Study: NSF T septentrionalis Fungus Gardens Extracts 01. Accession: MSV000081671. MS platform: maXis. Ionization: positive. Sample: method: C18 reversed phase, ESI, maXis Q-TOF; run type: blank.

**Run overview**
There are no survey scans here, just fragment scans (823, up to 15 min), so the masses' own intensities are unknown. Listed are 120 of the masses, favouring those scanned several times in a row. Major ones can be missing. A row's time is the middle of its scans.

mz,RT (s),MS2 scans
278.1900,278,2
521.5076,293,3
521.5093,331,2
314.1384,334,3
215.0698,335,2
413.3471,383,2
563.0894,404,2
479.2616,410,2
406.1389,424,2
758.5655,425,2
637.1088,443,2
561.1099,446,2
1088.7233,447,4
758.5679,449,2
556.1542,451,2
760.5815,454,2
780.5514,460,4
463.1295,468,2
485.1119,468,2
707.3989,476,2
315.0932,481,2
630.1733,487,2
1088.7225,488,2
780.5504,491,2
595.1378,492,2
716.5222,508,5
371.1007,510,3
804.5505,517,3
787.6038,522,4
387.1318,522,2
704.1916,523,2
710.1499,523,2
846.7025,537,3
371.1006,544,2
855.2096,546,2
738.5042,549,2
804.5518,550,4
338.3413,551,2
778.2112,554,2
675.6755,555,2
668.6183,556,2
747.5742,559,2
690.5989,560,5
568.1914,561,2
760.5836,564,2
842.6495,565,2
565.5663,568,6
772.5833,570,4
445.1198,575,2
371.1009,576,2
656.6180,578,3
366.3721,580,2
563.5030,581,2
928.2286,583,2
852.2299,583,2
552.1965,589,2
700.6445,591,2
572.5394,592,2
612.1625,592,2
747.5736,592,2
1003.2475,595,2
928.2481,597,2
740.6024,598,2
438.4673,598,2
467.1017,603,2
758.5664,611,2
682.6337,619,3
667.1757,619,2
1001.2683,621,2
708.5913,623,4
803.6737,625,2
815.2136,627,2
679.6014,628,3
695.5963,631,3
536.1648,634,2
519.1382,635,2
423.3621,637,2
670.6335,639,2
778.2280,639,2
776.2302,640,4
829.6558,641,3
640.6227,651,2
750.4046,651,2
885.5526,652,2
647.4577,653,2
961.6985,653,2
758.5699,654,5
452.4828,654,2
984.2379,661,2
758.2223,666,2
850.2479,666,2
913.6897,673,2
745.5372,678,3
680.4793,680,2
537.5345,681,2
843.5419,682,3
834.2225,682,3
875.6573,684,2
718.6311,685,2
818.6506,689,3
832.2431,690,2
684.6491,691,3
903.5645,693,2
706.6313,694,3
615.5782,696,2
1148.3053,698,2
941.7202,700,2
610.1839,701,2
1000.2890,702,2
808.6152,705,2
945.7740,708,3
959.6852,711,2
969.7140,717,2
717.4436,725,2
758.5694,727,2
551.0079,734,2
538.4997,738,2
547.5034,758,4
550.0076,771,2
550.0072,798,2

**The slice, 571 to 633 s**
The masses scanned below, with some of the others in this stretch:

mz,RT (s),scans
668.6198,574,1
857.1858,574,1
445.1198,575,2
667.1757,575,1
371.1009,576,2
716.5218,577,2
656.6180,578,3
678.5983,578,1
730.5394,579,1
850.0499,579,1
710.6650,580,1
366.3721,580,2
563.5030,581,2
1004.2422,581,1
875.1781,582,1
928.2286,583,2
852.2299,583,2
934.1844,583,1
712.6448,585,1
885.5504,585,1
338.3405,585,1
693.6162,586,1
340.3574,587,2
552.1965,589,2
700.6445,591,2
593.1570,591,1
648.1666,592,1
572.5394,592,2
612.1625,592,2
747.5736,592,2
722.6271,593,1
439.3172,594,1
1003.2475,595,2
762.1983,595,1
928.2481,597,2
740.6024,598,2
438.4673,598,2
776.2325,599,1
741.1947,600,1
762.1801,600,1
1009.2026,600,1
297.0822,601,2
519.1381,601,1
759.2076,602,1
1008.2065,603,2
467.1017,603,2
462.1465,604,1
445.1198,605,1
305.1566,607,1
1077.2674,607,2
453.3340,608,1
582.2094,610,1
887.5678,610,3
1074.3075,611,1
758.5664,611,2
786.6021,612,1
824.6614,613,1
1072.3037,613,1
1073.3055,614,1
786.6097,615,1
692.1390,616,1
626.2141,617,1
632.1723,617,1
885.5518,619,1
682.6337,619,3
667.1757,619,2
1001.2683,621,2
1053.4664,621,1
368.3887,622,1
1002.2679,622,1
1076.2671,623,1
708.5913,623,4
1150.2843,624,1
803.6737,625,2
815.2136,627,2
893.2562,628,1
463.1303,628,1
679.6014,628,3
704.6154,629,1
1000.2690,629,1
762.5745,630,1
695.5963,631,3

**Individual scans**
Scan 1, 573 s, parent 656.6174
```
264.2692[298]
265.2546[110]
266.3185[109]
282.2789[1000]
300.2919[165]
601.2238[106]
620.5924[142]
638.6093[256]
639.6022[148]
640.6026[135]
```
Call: Likely the lipid Cer 40:0;O4 (C40H81NO5, [M+H]+). Confidence 0.74.
Peak formulas, by exact mass: 638.6093 C40H80NO4+ (H2O lost); 282.2789 C18H36NO+; 264.2692 C18H34N+

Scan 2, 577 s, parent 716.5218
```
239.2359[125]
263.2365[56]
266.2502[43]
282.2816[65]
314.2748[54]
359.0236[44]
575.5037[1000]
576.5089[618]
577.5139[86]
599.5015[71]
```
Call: phosphatidylethanolamine; PE 34:2; C39H74NO8P; [M+H]+.
Peak formulas, by exact mass: 576.5089 C33H71NO4P+ (C6H4O4 lost); 575.5037 C37H67O4+ (C2H8NO4P lost); 263.2365 C18H31O+; 239.2359 C16H31O+

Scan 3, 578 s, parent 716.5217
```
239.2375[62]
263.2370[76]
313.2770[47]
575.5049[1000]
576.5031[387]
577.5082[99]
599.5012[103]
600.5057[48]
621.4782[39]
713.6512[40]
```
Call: Level 3: PE 34:2 | C39H74NO8P | [M+H]+. Sum composition; the individual chains are not resolved.
Peak formulas, by exact mass: 575.5049 C37H67O4+ (C2H8NO4P lost); 263.2370 C18H31O+; 239.2375 C16H31O+

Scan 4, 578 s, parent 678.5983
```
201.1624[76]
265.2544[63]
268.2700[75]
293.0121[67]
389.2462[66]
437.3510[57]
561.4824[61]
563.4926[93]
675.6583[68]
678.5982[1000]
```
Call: Elutes with scan 1, and the two masses fit one molecule, C40H81NO5, as [M+H]+ there and [M+Na]+ here. That would make the ion C40H81NNaO5+.

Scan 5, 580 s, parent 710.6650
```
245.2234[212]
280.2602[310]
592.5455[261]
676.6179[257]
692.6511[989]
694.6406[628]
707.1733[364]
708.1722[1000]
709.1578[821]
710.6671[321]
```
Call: Ion formula probably C44H88NO5+.

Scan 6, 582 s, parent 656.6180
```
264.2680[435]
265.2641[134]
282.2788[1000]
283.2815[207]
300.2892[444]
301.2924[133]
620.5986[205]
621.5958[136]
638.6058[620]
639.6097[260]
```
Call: C40H82NO5+; most likely C40H81NO5 as [M+H]+. No structure assigned. Confidence 0.95. Class: Sphingolipids.
Peak formulas, by exact mass: 638.6058 C40H80NO4+ (H2O lost); 620.5986 C40H78NO3+ (2 H2O lost); 300.2892 C18H38NO2+; 282.2788 C18H36NO+; 264.2680 C18H34N+

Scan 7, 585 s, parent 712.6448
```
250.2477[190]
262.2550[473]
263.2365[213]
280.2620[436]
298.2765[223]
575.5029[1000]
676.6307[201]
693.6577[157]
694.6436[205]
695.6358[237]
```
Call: Ion formula probably C43H86NO6+.

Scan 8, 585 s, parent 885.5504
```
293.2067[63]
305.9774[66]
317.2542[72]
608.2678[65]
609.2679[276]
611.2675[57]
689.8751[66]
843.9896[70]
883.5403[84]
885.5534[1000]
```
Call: Ion formula probably C55H73N4O6+. This scan alone may not settle the call. Confidence 0.72.
Peak formulas, by exact mass: 885.5534 precursor; 611.2675 C40H37NO5+•; 609.2679 C35H37N4O6+; 317.2542 C15H33N4O3+; 293.2067 C13H29N2O5+
Ranked candidates for C55H72N4O6 [M+H]+: CCC1c2cc3[nH]c4c(c3C)C(=O)C(C(=O)OC)=c4c3nc(cc4[nH]c(cc(n2)C1C)c(=C(C)O)c4C)C(C)C3CCC(=O)OCC=C(C)CCCC(C)CCC=C(C)CCC=C(C)C, p=0.08; CC=C1c2cc3[nH]c4c(c3C)C(=O)C(C(=O)OC)=c4c3nc(cc4[nH]c(cc(n2)C1C)c(=C(C)O)c4C)C(C)C3CCC(=O)OCC=C(C)CCCC(C)CCCC(C)CCC=C(C)C, p=0.06; CC=C1c2cc3[nH]c4c(c5nc(cc6[nH]c(cc(n2)C1C)c(C(C)=O)c6C)C(C)C5CCC(=O)OCC=C(C)CCCC(C)CCCC(C)CCC=C(C)C)C(C(=O)OC)=C(O)c4c3C, p=0.06; Pheophytin-b, C=Cc1c(C)c2cc3nc(c4c5[nH]c(cc6nc(cc1[nH]2)C(C=O)=C6CC)c(C)c5C(=O)C4C(=O)OC)C(CCC(=O)OCC=C(C)CCCC(C)CCCC(C)CCCC(C)C)C3C, p=0.06; CCC1c2cc3[nH]c4c(c5nc(cc6[nH]c(cc(n2)C1C)c(C(C)=O)c6C)C(C)C5CCC(=O)OCC=C(C)CCCC(C)CCC=C(C)CCC=C(C)C)C(C(=O)OC)=C(O)c4c3C, p=0.05; something else, p=0.69

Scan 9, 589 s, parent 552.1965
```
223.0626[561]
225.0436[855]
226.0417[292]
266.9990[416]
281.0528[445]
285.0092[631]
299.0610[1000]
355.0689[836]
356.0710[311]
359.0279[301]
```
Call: No formula scored well. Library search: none. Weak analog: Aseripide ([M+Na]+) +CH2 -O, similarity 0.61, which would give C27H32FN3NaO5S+.

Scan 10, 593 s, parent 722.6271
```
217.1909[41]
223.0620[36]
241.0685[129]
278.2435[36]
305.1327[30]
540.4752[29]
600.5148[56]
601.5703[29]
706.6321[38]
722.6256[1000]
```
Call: Composition C42H85NNaO6+; not identified further. Another ion of the same compound would help confirm this.

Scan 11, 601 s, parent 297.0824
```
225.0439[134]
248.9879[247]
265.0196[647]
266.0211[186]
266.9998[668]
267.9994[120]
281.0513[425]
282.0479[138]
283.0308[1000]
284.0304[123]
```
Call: Likely siloxane background ion. This scan alone may not settle the call. Confidence 0.93.

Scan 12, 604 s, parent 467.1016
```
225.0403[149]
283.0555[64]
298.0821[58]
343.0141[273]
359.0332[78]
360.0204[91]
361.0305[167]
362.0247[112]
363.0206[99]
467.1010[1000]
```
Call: No formula scored well. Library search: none.

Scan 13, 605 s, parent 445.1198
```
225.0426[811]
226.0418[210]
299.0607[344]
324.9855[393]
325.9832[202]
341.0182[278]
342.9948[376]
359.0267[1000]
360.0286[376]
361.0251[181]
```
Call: Likely siloxane background ion. Confidence 0.95.

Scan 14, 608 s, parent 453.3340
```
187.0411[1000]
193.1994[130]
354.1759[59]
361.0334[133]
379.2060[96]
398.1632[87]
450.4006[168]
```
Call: Composition C28H46NaO3+; not identified further. Another ion of the same compound would help confirm this. Much of the strong signal is not assigned to this ion.

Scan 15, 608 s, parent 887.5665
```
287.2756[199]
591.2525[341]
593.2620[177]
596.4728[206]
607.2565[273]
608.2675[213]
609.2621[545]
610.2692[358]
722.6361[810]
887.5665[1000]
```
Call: Ion formula probably C55H75N4O6+.

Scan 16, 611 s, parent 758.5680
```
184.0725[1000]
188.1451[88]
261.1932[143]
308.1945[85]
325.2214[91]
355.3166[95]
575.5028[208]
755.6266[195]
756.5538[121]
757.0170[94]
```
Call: Lipid: PC 34:2 (C42H80NO8P, [M+H]+).
Peak formulas, by exact mass: 575.5028 C37H67O4+ (C5H14NO4P lost); 184.0725 C5H15NO4P+

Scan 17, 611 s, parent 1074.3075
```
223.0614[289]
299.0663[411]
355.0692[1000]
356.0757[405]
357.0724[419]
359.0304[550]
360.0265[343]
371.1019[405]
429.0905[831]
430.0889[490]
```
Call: Likely siloxane background ion. Confidence 0.95.

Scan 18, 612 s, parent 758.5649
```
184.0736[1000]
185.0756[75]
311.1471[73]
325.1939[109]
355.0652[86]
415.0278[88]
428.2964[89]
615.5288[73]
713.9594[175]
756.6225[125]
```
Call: [M+H]+ of PC 34:2, C42H80NO8P (rule-based lipid annotation).
Peak formulas, by exact mass: 184.0736 C5H15NO4P+

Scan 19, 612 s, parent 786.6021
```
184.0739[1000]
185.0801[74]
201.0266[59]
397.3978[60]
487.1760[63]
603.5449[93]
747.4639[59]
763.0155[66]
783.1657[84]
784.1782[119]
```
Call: PC 36:2, C44H84NO8P, [M+H]+; phosphatidylcholine by its class-specific fragments.
Peak formulas, by exact mass: 603.5449 C36H76O4P+ (C8H9NO4 lost); 184.0739 C5H15NO4P+

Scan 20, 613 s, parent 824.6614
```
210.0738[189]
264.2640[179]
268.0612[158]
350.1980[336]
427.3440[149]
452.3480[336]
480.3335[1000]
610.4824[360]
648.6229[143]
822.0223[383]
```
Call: Ion formula probably C48H90NO9+. Another ion of the same compound would help confirm this. Confidence 0.56.
Peak formulas, by exact mass: 648.6229 C46H80O+•; 610.4824 C36H66O7+•; 480.3335 C27H46NO6+; 452.3480 C27H48O5+•; 427.3440 C28H45NO2+•

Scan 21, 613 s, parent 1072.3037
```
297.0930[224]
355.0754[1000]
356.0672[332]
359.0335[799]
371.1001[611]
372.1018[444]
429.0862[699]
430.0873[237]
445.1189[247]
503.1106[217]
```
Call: Likely siloxane background ion. This scan alone may not settle the call. Confidence 0.93.

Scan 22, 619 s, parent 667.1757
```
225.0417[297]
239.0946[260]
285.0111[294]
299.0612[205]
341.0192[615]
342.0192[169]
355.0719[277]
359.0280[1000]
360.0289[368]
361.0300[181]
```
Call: Likely siloxane background ion. Confidence 0.95.

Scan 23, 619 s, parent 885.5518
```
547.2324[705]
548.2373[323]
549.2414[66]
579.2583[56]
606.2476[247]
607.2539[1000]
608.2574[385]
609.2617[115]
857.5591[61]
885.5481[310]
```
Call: C55H73N4O6+; most likely C55H72N4O6 as [M+H]+. No structure assigned. Confidence 0.90. Class: Tetrapyrroles and derivatives.
Peak formulas, by exact mass: 885.5481 precursor; 857.5591 C54H73N4O5+ (CO lost); 607.2539 C35H35N4O6+; 606.2476 C35H34N4O6+•; 579.2583 C34H35N4O5+; 547.2324 C33H31N4O4+

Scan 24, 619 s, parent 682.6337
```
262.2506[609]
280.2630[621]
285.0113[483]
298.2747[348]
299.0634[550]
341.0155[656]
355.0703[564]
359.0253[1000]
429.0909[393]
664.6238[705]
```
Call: Ion formula probably C42H84NO5+. Much of the strong signal is not assigned to this ion.

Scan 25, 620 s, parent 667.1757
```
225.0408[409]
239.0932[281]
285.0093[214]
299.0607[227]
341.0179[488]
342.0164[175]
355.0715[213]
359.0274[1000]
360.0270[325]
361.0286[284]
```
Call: Likely siloxane background ion. Confidence 0.95.

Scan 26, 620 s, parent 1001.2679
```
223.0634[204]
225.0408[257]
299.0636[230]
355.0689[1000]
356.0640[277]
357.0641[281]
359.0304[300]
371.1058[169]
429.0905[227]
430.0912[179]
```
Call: Likely siloxane background ion. Confidence 0.95.

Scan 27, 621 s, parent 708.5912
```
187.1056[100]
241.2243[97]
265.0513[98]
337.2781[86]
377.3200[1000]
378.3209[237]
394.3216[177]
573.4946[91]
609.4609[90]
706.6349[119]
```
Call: Ion formula probably C46H78NO4+. This scan alone may not settle the call. Confidence 0.77.
Peak formulas, by exact mass: 394.3216 C28H42O+•; 377.3200 C28H41+

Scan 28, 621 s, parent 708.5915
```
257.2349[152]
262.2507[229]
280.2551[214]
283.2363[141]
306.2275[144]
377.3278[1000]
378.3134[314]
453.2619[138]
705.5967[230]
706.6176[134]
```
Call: Ion formula probably C46H78NO4+. This scan alone may not settle the call.

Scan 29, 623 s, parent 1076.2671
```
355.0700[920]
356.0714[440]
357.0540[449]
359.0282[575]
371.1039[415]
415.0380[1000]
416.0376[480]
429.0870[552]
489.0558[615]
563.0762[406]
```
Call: Likely siloxane background ion. Confidence 0.95.

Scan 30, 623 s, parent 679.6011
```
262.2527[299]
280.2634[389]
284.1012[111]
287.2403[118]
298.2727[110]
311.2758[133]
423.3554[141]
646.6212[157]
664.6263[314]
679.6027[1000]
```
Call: Ion formula probably C46H79O3+. This scan alone may not settle the call. Much of the strong signal is not assigned to this ion.

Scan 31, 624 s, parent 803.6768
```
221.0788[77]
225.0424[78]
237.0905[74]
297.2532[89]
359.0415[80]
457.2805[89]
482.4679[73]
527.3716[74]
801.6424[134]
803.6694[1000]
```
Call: Ion formula probably C46H92NO9+. What was isolated is the M+1 isotope of that ion.

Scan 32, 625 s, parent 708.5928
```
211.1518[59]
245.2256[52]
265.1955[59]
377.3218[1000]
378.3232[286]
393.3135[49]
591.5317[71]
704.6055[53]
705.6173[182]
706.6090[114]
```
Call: Ion formula probably C46H78NO4+. Confidence 0.57.
Peak formulas, by exact mass: 591.5317 C38H71O4+ (C8H7N lost); 393.3135 C28H41O+; 377.3218 C28H41+; 265.1955 C20H25+; 245.2256 C18H29+

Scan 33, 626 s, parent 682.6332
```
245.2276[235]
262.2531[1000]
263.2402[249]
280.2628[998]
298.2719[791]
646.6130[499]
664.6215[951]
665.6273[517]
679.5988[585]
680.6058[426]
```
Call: C42H84NO5+; most likely C42H83NO5 as [M+H]+. No structure assigned. This scan alone may not settle the call. Confidence 0.84.
Peak formulas, by exact mass: 664.6215 C42H82NO4+ (H2O lost); 646.6130 C42H80NO3+ (2 H2O lost); 280.2628 C18H34NO+; 262.2531 C18H32N+

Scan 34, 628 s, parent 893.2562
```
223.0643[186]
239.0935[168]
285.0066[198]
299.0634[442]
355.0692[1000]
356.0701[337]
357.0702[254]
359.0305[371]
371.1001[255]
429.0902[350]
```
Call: Likely siloxane background ion. Confidence 0.95.

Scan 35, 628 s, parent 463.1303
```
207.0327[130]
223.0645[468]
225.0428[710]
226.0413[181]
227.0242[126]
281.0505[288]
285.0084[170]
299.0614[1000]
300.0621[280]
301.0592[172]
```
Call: No formula scored well. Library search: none.

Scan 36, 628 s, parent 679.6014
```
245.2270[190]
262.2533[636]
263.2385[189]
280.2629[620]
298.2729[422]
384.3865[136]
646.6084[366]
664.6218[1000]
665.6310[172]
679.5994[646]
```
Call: Ion formula probably C46H79O3+. This scan alone may not settle the call. Much of the strong signal is not assigned to this ion.

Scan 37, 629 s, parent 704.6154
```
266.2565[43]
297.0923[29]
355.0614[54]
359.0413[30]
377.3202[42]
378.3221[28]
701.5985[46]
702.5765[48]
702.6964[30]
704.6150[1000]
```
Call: Composition C42H83NNaO5+; not identified further. Another ion of the same compound would help confirm this.

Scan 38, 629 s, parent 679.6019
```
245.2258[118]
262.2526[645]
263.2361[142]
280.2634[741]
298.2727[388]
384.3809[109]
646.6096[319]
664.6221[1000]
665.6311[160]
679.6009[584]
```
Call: Ion formula probably C46H79O3+. This scan alone may not settle the call. Much of the strong signal is not assigned to this ion.

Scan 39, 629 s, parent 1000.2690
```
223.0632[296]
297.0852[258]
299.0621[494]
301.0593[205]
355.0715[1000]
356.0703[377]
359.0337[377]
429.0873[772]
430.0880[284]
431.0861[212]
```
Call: Likely siloxane background ion. Confidence 0.95.

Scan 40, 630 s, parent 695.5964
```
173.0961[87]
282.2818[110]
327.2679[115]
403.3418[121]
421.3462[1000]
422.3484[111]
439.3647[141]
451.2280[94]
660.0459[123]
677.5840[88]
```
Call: Composition C46H79O4+; not identified further. Confidence 0.95.
Peak formulas, by exact mass: 677.5840 C46H77O3+ (H2O lost); 421.3462 C30H45O+; 327.2679 C23H35O+; 173.0961 C12H13O+

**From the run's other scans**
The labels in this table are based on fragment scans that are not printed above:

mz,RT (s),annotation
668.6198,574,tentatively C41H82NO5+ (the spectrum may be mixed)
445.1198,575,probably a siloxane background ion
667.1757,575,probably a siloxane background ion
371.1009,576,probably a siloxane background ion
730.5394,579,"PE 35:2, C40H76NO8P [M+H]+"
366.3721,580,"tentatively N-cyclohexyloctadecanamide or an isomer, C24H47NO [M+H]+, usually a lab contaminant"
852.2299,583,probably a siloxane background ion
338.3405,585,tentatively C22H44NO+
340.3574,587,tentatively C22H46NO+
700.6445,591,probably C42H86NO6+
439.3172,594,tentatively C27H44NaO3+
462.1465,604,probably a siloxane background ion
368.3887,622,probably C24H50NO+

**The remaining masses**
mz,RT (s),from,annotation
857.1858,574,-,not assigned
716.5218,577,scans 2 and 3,"PE 34:2, C39H74NO8P [M+H]+"
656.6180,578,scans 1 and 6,"likely Cer 40:0;O4, C40H81NO5 [M+H]+"
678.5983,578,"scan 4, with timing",probably [M+Na]+ of the molecule that gives 656.6180 (likely Cer 40:0;O4)
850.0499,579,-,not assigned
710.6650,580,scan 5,tentatively C44H88NO5+
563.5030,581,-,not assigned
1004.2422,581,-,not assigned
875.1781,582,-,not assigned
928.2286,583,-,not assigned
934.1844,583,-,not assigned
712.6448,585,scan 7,tentatively C43H86NO6+
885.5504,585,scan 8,tentatively C55H73N4O6+
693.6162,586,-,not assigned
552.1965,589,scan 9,not assigned
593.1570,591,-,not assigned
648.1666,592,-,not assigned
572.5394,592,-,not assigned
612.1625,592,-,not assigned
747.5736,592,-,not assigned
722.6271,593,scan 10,probably C42H85NNaO6+
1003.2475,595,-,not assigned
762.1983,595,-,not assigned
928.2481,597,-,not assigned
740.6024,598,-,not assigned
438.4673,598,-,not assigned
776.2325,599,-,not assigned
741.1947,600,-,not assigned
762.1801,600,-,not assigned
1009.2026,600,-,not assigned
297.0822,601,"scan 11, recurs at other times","probably a siloxane background ion (perhaps background, or a peak's tail)"
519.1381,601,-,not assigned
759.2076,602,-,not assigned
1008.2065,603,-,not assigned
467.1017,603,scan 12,not assigned
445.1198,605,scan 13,probably a siloxane background ion
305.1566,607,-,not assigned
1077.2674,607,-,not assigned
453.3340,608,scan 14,probably C28H46NaO3+ (the spectrum may be mixed)
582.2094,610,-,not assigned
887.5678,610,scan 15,tentatively C55H75N4O6+
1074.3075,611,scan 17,probably a siloxane background ion
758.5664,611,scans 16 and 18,"PC 34:2, C42H80NO8P [M+H]+"
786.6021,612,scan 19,"PC 36:2, C44H84NO8P [M+H]+"
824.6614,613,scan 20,tentatively C48H90NO9+
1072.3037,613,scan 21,probably a siloxane background ion
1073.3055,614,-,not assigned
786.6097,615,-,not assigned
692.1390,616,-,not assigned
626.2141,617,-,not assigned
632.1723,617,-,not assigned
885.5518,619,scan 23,probably C55H72N4O6 [M+H]+
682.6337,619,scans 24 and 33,probably C42H83NO5 [M+H]+
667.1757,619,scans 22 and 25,probably a siloxane background ion
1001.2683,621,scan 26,probably a siloxane background ion
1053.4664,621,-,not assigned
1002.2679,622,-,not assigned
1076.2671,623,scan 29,probably a siloxane background ion
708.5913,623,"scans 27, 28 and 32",tentatively C46H78NO4+
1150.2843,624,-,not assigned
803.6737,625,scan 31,perhaps an isotope peak of C46H92NO9+
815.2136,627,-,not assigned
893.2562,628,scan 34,probably a siloxane background ion
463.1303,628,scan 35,not assigned
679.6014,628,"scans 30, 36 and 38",tentatively C46H79O3+ (the spectrum may be mixed)
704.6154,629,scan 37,probably C42H83NNaO5+
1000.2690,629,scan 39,probably a siloxane background ion
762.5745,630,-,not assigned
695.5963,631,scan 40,C46H79O4+

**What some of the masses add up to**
- At 578 s, 2 masses probably come from one molecule, likely Cer 40:0;O4 (C40H81NO5): 656.6180 [M+H]+ and 678.5983 [M+Na]+.